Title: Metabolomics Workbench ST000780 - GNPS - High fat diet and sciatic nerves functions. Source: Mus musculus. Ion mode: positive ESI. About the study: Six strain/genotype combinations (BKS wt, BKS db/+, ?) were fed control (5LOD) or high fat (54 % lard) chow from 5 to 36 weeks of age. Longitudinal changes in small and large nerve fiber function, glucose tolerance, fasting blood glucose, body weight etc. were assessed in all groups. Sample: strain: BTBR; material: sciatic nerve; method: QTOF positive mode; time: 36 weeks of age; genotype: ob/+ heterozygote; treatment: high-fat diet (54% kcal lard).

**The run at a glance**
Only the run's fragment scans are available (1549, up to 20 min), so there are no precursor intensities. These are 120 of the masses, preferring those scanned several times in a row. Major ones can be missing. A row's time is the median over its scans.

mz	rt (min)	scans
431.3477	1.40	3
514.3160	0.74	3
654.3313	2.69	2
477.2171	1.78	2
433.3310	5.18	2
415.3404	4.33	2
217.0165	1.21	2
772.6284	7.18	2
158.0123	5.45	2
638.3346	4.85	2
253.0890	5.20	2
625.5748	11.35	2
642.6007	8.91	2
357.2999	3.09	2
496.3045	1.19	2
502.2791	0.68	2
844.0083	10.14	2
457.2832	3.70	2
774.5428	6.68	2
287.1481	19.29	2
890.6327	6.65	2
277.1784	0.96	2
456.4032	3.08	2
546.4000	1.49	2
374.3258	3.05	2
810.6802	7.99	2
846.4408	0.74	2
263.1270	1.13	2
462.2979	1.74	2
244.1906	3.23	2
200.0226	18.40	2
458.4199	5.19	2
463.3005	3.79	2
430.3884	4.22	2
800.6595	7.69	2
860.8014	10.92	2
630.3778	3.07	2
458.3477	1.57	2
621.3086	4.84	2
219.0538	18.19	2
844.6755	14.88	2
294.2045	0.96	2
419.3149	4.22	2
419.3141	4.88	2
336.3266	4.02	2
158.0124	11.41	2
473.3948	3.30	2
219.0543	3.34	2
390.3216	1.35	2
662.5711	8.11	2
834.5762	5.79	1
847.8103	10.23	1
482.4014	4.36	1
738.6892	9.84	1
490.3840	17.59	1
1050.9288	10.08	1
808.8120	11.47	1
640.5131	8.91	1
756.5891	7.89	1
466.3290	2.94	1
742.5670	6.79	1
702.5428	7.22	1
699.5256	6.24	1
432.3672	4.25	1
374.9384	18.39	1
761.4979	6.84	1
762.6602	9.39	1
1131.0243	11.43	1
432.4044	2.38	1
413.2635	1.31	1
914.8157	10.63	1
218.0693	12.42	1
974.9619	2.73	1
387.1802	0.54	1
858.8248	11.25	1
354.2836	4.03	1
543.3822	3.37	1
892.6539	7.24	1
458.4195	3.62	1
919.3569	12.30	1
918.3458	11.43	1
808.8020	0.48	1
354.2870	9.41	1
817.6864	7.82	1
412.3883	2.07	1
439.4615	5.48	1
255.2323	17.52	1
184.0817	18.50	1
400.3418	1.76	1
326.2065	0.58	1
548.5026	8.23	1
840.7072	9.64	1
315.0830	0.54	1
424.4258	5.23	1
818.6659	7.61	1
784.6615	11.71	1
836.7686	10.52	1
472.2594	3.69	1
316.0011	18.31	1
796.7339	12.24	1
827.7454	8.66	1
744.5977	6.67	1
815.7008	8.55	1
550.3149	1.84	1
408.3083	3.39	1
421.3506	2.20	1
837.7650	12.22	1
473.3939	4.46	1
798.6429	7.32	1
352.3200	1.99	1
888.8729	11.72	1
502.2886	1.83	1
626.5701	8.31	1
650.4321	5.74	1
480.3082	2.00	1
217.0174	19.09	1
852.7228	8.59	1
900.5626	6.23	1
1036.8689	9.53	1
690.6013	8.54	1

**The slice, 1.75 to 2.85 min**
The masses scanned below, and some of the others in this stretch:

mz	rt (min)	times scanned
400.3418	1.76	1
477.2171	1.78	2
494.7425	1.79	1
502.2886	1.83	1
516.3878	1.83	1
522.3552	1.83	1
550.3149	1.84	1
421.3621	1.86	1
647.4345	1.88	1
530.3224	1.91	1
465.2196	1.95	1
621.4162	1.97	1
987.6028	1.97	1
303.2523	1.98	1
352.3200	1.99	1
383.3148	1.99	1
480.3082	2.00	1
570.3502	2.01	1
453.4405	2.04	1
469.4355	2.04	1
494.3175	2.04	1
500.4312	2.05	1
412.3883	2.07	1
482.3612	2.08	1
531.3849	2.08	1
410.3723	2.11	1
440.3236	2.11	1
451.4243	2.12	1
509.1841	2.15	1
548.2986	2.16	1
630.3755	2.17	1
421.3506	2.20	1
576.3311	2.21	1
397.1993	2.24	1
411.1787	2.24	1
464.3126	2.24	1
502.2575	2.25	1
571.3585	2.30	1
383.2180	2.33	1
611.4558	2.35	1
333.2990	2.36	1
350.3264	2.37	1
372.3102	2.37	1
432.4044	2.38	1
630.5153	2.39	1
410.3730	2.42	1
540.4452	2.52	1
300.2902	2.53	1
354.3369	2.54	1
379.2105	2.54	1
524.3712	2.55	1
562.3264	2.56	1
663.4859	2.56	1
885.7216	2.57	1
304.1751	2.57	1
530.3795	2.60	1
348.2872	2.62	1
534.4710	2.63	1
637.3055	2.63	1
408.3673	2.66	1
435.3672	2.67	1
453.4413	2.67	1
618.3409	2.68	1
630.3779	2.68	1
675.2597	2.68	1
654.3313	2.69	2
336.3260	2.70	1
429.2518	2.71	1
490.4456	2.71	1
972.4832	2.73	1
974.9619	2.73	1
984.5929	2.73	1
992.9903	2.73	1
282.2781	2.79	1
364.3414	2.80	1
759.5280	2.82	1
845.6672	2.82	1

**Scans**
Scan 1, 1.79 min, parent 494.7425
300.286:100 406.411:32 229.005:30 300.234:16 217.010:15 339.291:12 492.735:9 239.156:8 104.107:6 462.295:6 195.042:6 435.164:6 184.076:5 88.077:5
Low-mass fragments fit 104.107 C5H14NO+, 88.077 C4H10NO+.

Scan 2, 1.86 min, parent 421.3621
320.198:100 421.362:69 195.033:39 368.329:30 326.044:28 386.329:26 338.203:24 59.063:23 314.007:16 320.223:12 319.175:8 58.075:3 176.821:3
The ion is C22H49N2O5+. Another ion of the same compound would help confirm this.

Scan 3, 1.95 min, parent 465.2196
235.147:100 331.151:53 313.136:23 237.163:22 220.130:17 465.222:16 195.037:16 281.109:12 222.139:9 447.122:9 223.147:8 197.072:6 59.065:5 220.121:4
Tentative formulas, best first: C27H33N2O3S+ 0.49.

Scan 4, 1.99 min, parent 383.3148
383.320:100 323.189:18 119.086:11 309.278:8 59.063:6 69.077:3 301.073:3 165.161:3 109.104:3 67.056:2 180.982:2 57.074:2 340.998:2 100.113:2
Low-mass fragments fit 119.086 C9H11+, 100.113 C6H14N+.

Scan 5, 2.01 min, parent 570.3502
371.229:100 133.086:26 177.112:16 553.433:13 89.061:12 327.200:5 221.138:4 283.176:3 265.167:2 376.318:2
Best ion formula, uncertain: C28H54NNaO7P+. Another ion of the same compound would help confirm this.

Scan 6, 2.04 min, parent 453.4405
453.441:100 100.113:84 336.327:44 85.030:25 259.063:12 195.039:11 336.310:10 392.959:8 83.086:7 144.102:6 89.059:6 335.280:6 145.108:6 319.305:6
Low-mass fragments fit 145.108 C5H13N4O+, 100.113 C6H14N+, 89.059 C4H9O2+, 83.086 C6H11+. Tentative formulas, best first: C28H57N2O2+ 0.33.

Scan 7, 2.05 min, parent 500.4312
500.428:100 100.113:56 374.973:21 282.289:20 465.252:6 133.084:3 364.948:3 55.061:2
Best ion formula, uncertain: C29H58NO5+. A better scan would help confirm this.
Annotated peaks: m/z 100.113 C6H14N+ | m/z 500.428 precursor

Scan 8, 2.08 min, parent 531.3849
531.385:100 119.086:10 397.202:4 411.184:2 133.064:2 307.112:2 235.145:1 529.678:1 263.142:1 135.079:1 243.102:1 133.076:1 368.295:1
Likely formula C27H56O8 ([M+Na]+, ion C27H56NaO8+). Class: Organooxygen compounds. Another ion of the same compound would help confirm this.
Annotated peaks: m/z 119.086 C9H11+ | m/z 133.064 C9H9O+ | m/z 531.385 precursor

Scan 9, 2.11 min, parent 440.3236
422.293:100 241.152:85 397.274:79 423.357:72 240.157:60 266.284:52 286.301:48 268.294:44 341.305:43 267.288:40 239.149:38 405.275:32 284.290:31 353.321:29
Unknown.

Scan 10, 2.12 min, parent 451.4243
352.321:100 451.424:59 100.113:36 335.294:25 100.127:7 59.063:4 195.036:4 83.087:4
Tentative formulas, best first: C28H55N2O2+ 0.81. If right, neutral C28H54N2O2, [M+H]+. If C28H55N2O2+: assigned ions: 352.321 C22H42NO2+, 335.294 C22H39O2+, 100.113 C6H14N+.

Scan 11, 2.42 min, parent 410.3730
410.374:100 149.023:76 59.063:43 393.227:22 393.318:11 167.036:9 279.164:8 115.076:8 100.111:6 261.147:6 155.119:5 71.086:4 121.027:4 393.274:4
Low-mass fragments fit 155.119 C8H15N2O+, 115.076 C6H11O2+, 100.111 C6H14N+, 71.086 C5H11+.

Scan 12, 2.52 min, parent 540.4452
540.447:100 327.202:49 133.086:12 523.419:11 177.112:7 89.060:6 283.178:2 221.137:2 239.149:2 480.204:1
Likely formula C28H58O8 ([M+NH4]+, ion C28H62NO8+).
Annotated peaks: m/z 327.202 C14H31O8+ | m/z 523.419 C28H59O8+ (loss of NH3) | m/z 540.447 precursor
Possible structures for C28H58O8 [M+NH4]+ (probability): CCCCCCCCCCCCCCOCCOCCOCCOCCOCCOCCOCCO, p=26% | CCCCCCCCCCCCC(C)OCCOCCOCCOCCOCCOCCOCCO (in silico), p=6% | none of these, p=68%

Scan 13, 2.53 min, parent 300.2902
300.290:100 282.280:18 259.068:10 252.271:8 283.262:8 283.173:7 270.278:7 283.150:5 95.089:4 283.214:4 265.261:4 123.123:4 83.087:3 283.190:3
The ion is C18H38NO2+.

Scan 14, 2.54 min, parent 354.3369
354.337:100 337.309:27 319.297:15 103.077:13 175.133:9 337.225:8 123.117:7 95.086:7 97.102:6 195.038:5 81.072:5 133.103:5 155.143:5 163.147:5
Best ion formula, uncertain: C22H44NO2+.

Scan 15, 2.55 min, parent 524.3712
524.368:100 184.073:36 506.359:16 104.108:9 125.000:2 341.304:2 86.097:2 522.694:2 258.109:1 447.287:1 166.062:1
[M+H]+ of LPC 18:0, C26H54NO7P (rule-based lipid annotation).
Annotated peaks: m/z 86.097 C5H12N+ | m/z 104.108 C5H14NO+ | m/z 125.000 C2H6O4P+ | m/z 184.073 C5H15NO4P+ | m/z 341.304 C21H41O3+ | m/z 506.359 C26H53NO6P+ (loss of H2O) | m/z 524.368 precursor

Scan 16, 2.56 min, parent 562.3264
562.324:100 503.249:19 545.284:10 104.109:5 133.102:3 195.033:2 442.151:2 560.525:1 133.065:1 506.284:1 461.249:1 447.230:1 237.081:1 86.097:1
Comes out with scan 15, and the two masses fit one molecule, C26H54NO7P, as [M+H]+ there and [M+K]+ here. The ion is then C26H54KNO7P+.

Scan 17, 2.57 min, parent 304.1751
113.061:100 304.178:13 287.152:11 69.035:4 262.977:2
Best ion formula, uncertain: C14H26NO6+. This spectrum alone may not be enough to confirm it.
Annotated peaks: m/z 113.061 C6H9O2+ | m/z 304.178 precursor
Possible structures for C14H22O6 [M+NH4]+ (probability): C=C(C)C(=O)OCCOCCOCCOC(=O)C(=C)C, p=38% | none of these, p=62%

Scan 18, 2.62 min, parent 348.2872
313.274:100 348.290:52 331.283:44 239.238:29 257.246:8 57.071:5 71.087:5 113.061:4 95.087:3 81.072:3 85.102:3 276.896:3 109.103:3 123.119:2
Tentatively the lipid NAE 18:1 (C20H39NO2, [M+Na]+). Another ion of the same compound would help confirm this.
Annotated peaks: m/z 57.071 C4H9+ | m/z 239.238 C16H31O+ | m/z 348.290 precursor

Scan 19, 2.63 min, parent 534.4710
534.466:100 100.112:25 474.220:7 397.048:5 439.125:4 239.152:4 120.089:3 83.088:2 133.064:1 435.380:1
Low-mass fragments fit 100.112 C6H14N+. Tentative formulas, best first: C30H64NO6+ 0.23.

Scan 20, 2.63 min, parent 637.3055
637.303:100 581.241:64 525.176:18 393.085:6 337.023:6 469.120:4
Best ion formula, uncertain: C33H51O8P2+. Another ion of the same compound would help confirm this.
Annotated peaks: m/z 337.023 C11H15O8P2+ | m/z 393.085 C15H23O8P2+ | m/z 469.120 C21H27O8P2+ | m/z 581.241 C29H43O8P2+ (loss of C4H8) | m/z 637.303 precursor

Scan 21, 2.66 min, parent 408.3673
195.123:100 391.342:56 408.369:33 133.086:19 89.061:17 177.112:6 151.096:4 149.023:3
[M+NH4]+ of C22H46O5; a weak lead is 2-[2-[2-(2-tetradecoxyethoxy)ethoxy]ethoxy]ethanol, CCCCCCCCCCCCCCOCCOCCOCCOCCO or something close to it. Class: Organooxygen compounds.
Annotated peaks: m/z 151.096 C6H15O4+ | m/z 195.123 C8H19O5+ | m/z 391.342 C22H47O5+ (loss of NH3) | m/z 408.369 precursor

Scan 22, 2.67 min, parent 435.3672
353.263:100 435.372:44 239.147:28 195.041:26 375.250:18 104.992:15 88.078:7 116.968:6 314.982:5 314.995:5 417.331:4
The ion is C24H51O6+. A better scan would help confirm this.

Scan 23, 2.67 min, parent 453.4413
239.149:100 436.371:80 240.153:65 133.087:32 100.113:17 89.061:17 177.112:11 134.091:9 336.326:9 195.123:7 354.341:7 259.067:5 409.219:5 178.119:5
Low-mass fragments fit 133.087 C6H13O3+, 100.113 C6H14N+, 89.061 C4H9O2+.

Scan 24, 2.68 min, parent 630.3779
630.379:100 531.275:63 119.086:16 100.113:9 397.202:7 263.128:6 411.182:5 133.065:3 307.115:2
Low-mass fragments fit 119.086 C9H11+, 100.113 C6H14N+.

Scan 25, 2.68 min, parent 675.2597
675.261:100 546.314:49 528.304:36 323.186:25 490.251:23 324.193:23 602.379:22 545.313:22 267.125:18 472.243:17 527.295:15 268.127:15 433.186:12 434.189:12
Best ion formula, uncertain: C33H50KO8P2+. Another ion of the same compound would help confirm this.
Annotated peaks: m/z 267.125 C14H19O5+ | m/z 268.127 C21H16+• | m/z 323.186 C18H27O5+ | m/z 324.193 C18H28O5+• | m/z 528.304 C31H45O5P+• | m/z 675.261 precursor

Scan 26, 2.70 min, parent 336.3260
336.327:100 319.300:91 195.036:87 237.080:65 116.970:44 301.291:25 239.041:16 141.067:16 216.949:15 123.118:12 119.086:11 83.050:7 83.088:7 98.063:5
Best ion formula, uncertain: C22H42NO+. A better scan would help confirm this.

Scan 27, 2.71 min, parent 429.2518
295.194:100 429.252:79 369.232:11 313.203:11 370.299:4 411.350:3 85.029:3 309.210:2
Mass differences fit C2H4O2 to 369.232. Tentative formulas, best first: C28H33N2O2+ 0.80. If right, neutral C28H32N2O2, [M+H]+.

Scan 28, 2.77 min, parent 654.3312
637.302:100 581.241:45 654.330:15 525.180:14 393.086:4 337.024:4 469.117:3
[M+NH4]+ of C33H50O8P2; best candidate, uncertain: CC(C)(C)c1ccc(OP2(=O)OCC3(CO2)COP(=O)(Oc2ccc(C(C)(C)C)cc2C(C)(C)C)OC3)c(C(C)(C)C)c1.
Annotated peaks: m/z 393.086 C15H23O8P2+ | m/z 525.180 C25H35O8P2+ | m/z 581.241 C29H43O8P2+ (loss of C4H11N) | m/z 637.302 C33H51O8P2+ (loss of NH3) | m/z 654.330 precursor
Possible structures for C33H50O8P2 [M+NH4]+ (probability): CC(C)(C)c1ccc(OP2(=O)OCC3(CO2)COP(=O)(Oc2ccc(C(C)(C)C)cc2C(C)(C)C)OC3)c(C(C)(C)C)c1, p=63% | none of these, p=37%

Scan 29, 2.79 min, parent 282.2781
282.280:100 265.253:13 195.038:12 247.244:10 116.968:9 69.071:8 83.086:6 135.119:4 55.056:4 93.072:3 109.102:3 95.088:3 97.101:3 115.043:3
Likely formula C18H35NO ([M+H]+, ion C18H36NO+).

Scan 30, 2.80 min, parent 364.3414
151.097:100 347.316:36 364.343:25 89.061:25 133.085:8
Likely 2-[2-(2-tetradecoxyethoxy)ethoxy]ethanol, CCCCCCCCCCCCCCOCCOCCOCCO or a close isomer (C20H42O4, [M+NH4]+). Class: Organooxygen compounds.
Annotated peaks: m/z 151.097 C6H15O4+ | m/z 347.316 C20H43O4+ (loss of NH3) | m/z 364.343 precursor

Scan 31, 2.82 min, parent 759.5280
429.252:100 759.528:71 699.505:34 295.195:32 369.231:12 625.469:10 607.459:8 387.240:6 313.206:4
Tentative formulas, best first: C40H76N2O9P+ 0.09.

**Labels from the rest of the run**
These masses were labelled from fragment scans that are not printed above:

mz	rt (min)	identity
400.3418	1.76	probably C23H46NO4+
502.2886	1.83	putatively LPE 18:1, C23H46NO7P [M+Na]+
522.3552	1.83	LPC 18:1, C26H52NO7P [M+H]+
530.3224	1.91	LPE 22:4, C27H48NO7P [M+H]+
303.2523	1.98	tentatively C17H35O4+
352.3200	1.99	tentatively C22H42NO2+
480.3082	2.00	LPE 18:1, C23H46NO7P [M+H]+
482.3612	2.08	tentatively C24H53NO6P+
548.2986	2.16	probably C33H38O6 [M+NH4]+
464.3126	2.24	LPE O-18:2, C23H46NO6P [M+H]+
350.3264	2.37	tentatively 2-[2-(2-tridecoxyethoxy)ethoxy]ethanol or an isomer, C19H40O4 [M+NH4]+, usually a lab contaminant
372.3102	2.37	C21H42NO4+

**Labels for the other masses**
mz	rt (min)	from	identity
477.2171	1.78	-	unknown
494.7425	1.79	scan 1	unknown
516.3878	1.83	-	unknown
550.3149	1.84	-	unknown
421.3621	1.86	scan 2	probably C22H49N2O5+
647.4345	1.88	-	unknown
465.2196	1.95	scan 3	unknown
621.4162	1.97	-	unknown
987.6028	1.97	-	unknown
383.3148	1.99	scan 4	unknown
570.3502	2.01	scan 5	tentatively C28H54NNaO7P+
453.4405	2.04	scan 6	unknown
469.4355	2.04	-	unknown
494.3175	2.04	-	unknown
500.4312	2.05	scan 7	tentatively C29H58NO5+
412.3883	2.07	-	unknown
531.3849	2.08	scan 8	probably C27H56O8 [M+Na]+
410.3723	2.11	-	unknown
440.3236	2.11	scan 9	unknown
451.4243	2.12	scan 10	unknown
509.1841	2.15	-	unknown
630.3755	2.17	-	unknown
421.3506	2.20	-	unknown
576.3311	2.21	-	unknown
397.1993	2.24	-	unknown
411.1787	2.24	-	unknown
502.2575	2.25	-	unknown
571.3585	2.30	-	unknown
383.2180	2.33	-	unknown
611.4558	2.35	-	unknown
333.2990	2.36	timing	probably [M+H]+ of the molecule that gives 350.3264 (tentatively 2-[2-(2-tridecoxyethoxy)ethoxy]ethanol or an isomer), usually a lab contaminant
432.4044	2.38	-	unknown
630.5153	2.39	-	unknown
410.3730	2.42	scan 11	unknown
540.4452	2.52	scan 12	probably C28H58O8 [M+NH4]+, in a PEG-type series, so probably a contaminant
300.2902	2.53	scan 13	probably C18H38NO2+
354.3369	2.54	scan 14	tentatively C22H44NO2+
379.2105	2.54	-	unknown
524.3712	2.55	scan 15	LPC 18:0, C26H54NO7P [M+H]+
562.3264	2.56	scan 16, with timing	probably [M+K]+ of the molecule that gives 524.3712 (LPC 18:0)
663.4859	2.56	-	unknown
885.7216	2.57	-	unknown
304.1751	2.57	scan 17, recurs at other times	tentatively C14H26NO6+ (perhaps background, or a peak's tail)
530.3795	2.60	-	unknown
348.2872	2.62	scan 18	tentatively NAE 18:1, C20H39NO2 [M+Na]+
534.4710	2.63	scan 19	unknown
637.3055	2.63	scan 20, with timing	probably [M+H]+ of the molecule that gives 654.3313 (C33H50O8P2), usually a lab contaminant
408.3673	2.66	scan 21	tentatively 2-[2-[2-(2-tetradecoxyethoxy)ethoxy]ethoxy]ethanol or an isomer, C22H46O5 [M+NH4]+, usually a lab contaminant
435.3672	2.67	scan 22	probably C24H51O6+
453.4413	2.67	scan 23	unknown
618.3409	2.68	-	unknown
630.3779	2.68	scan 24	unknown
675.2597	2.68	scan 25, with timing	probably [M+K]+ of the molecule that gives 654.3313 (C33H50O8P2), usually a lab contaminant
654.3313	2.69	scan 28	tentatively CC(C)(C)c1ccc(OP2(=O)OCC3(CO2)COP(=O)(Oc2ccc(C(C)(C)C)cc2C(C)(C)C)OC3)c(C(C)(C)C)c1, C33H50O8P2 [M+NH4]+, usually a lab contaminant
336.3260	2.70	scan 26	tentatively C22H42NO+
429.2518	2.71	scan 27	unknown
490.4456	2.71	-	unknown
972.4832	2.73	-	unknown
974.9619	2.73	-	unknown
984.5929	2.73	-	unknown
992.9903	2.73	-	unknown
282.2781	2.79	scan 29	probably C18H35NO [M+H]+
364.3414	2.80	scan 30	likely 2-[2-(2-tetradecoxyethoxy)ethoxy]ethanol or an isomer, C20H42O4 [M+NH4]+, usually a lab contaminant
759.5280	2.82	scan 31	unknown
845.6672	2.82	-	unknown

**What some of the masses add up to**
- At 2.37 min, 2 masses probably come from one molecule, tentatively 2-[2-(2-tridecoxyethoxy)ethoxy]ethanol or an isomer (C19H40O4), usually a lab contaminant: 350.3264 [M+NH4]+ and 333.2990 [M+H]+.
- At 2.55 min, 2 masses probably come from one molecule, LPC 18:0 (C26H54NO7P): 524.3712 [M+H]+ and 562.3264 [M+K]+.
- At 2.69 min, 3 masses probably come from one molecule, tentatively CC(C)(C)c1ccc(OP2(=O)OCC3(CO2)COP(=O)(Oc2ccc(C(C)(C)C)cc2C(C)(C)C)OC3)c(C(C)(C)C)c1 (C33H50O8P2), usually a lab contaminant: 654.3313 [M+NH4]+, 637.3055 [M+H]+ and 675.2597 [M+K]+.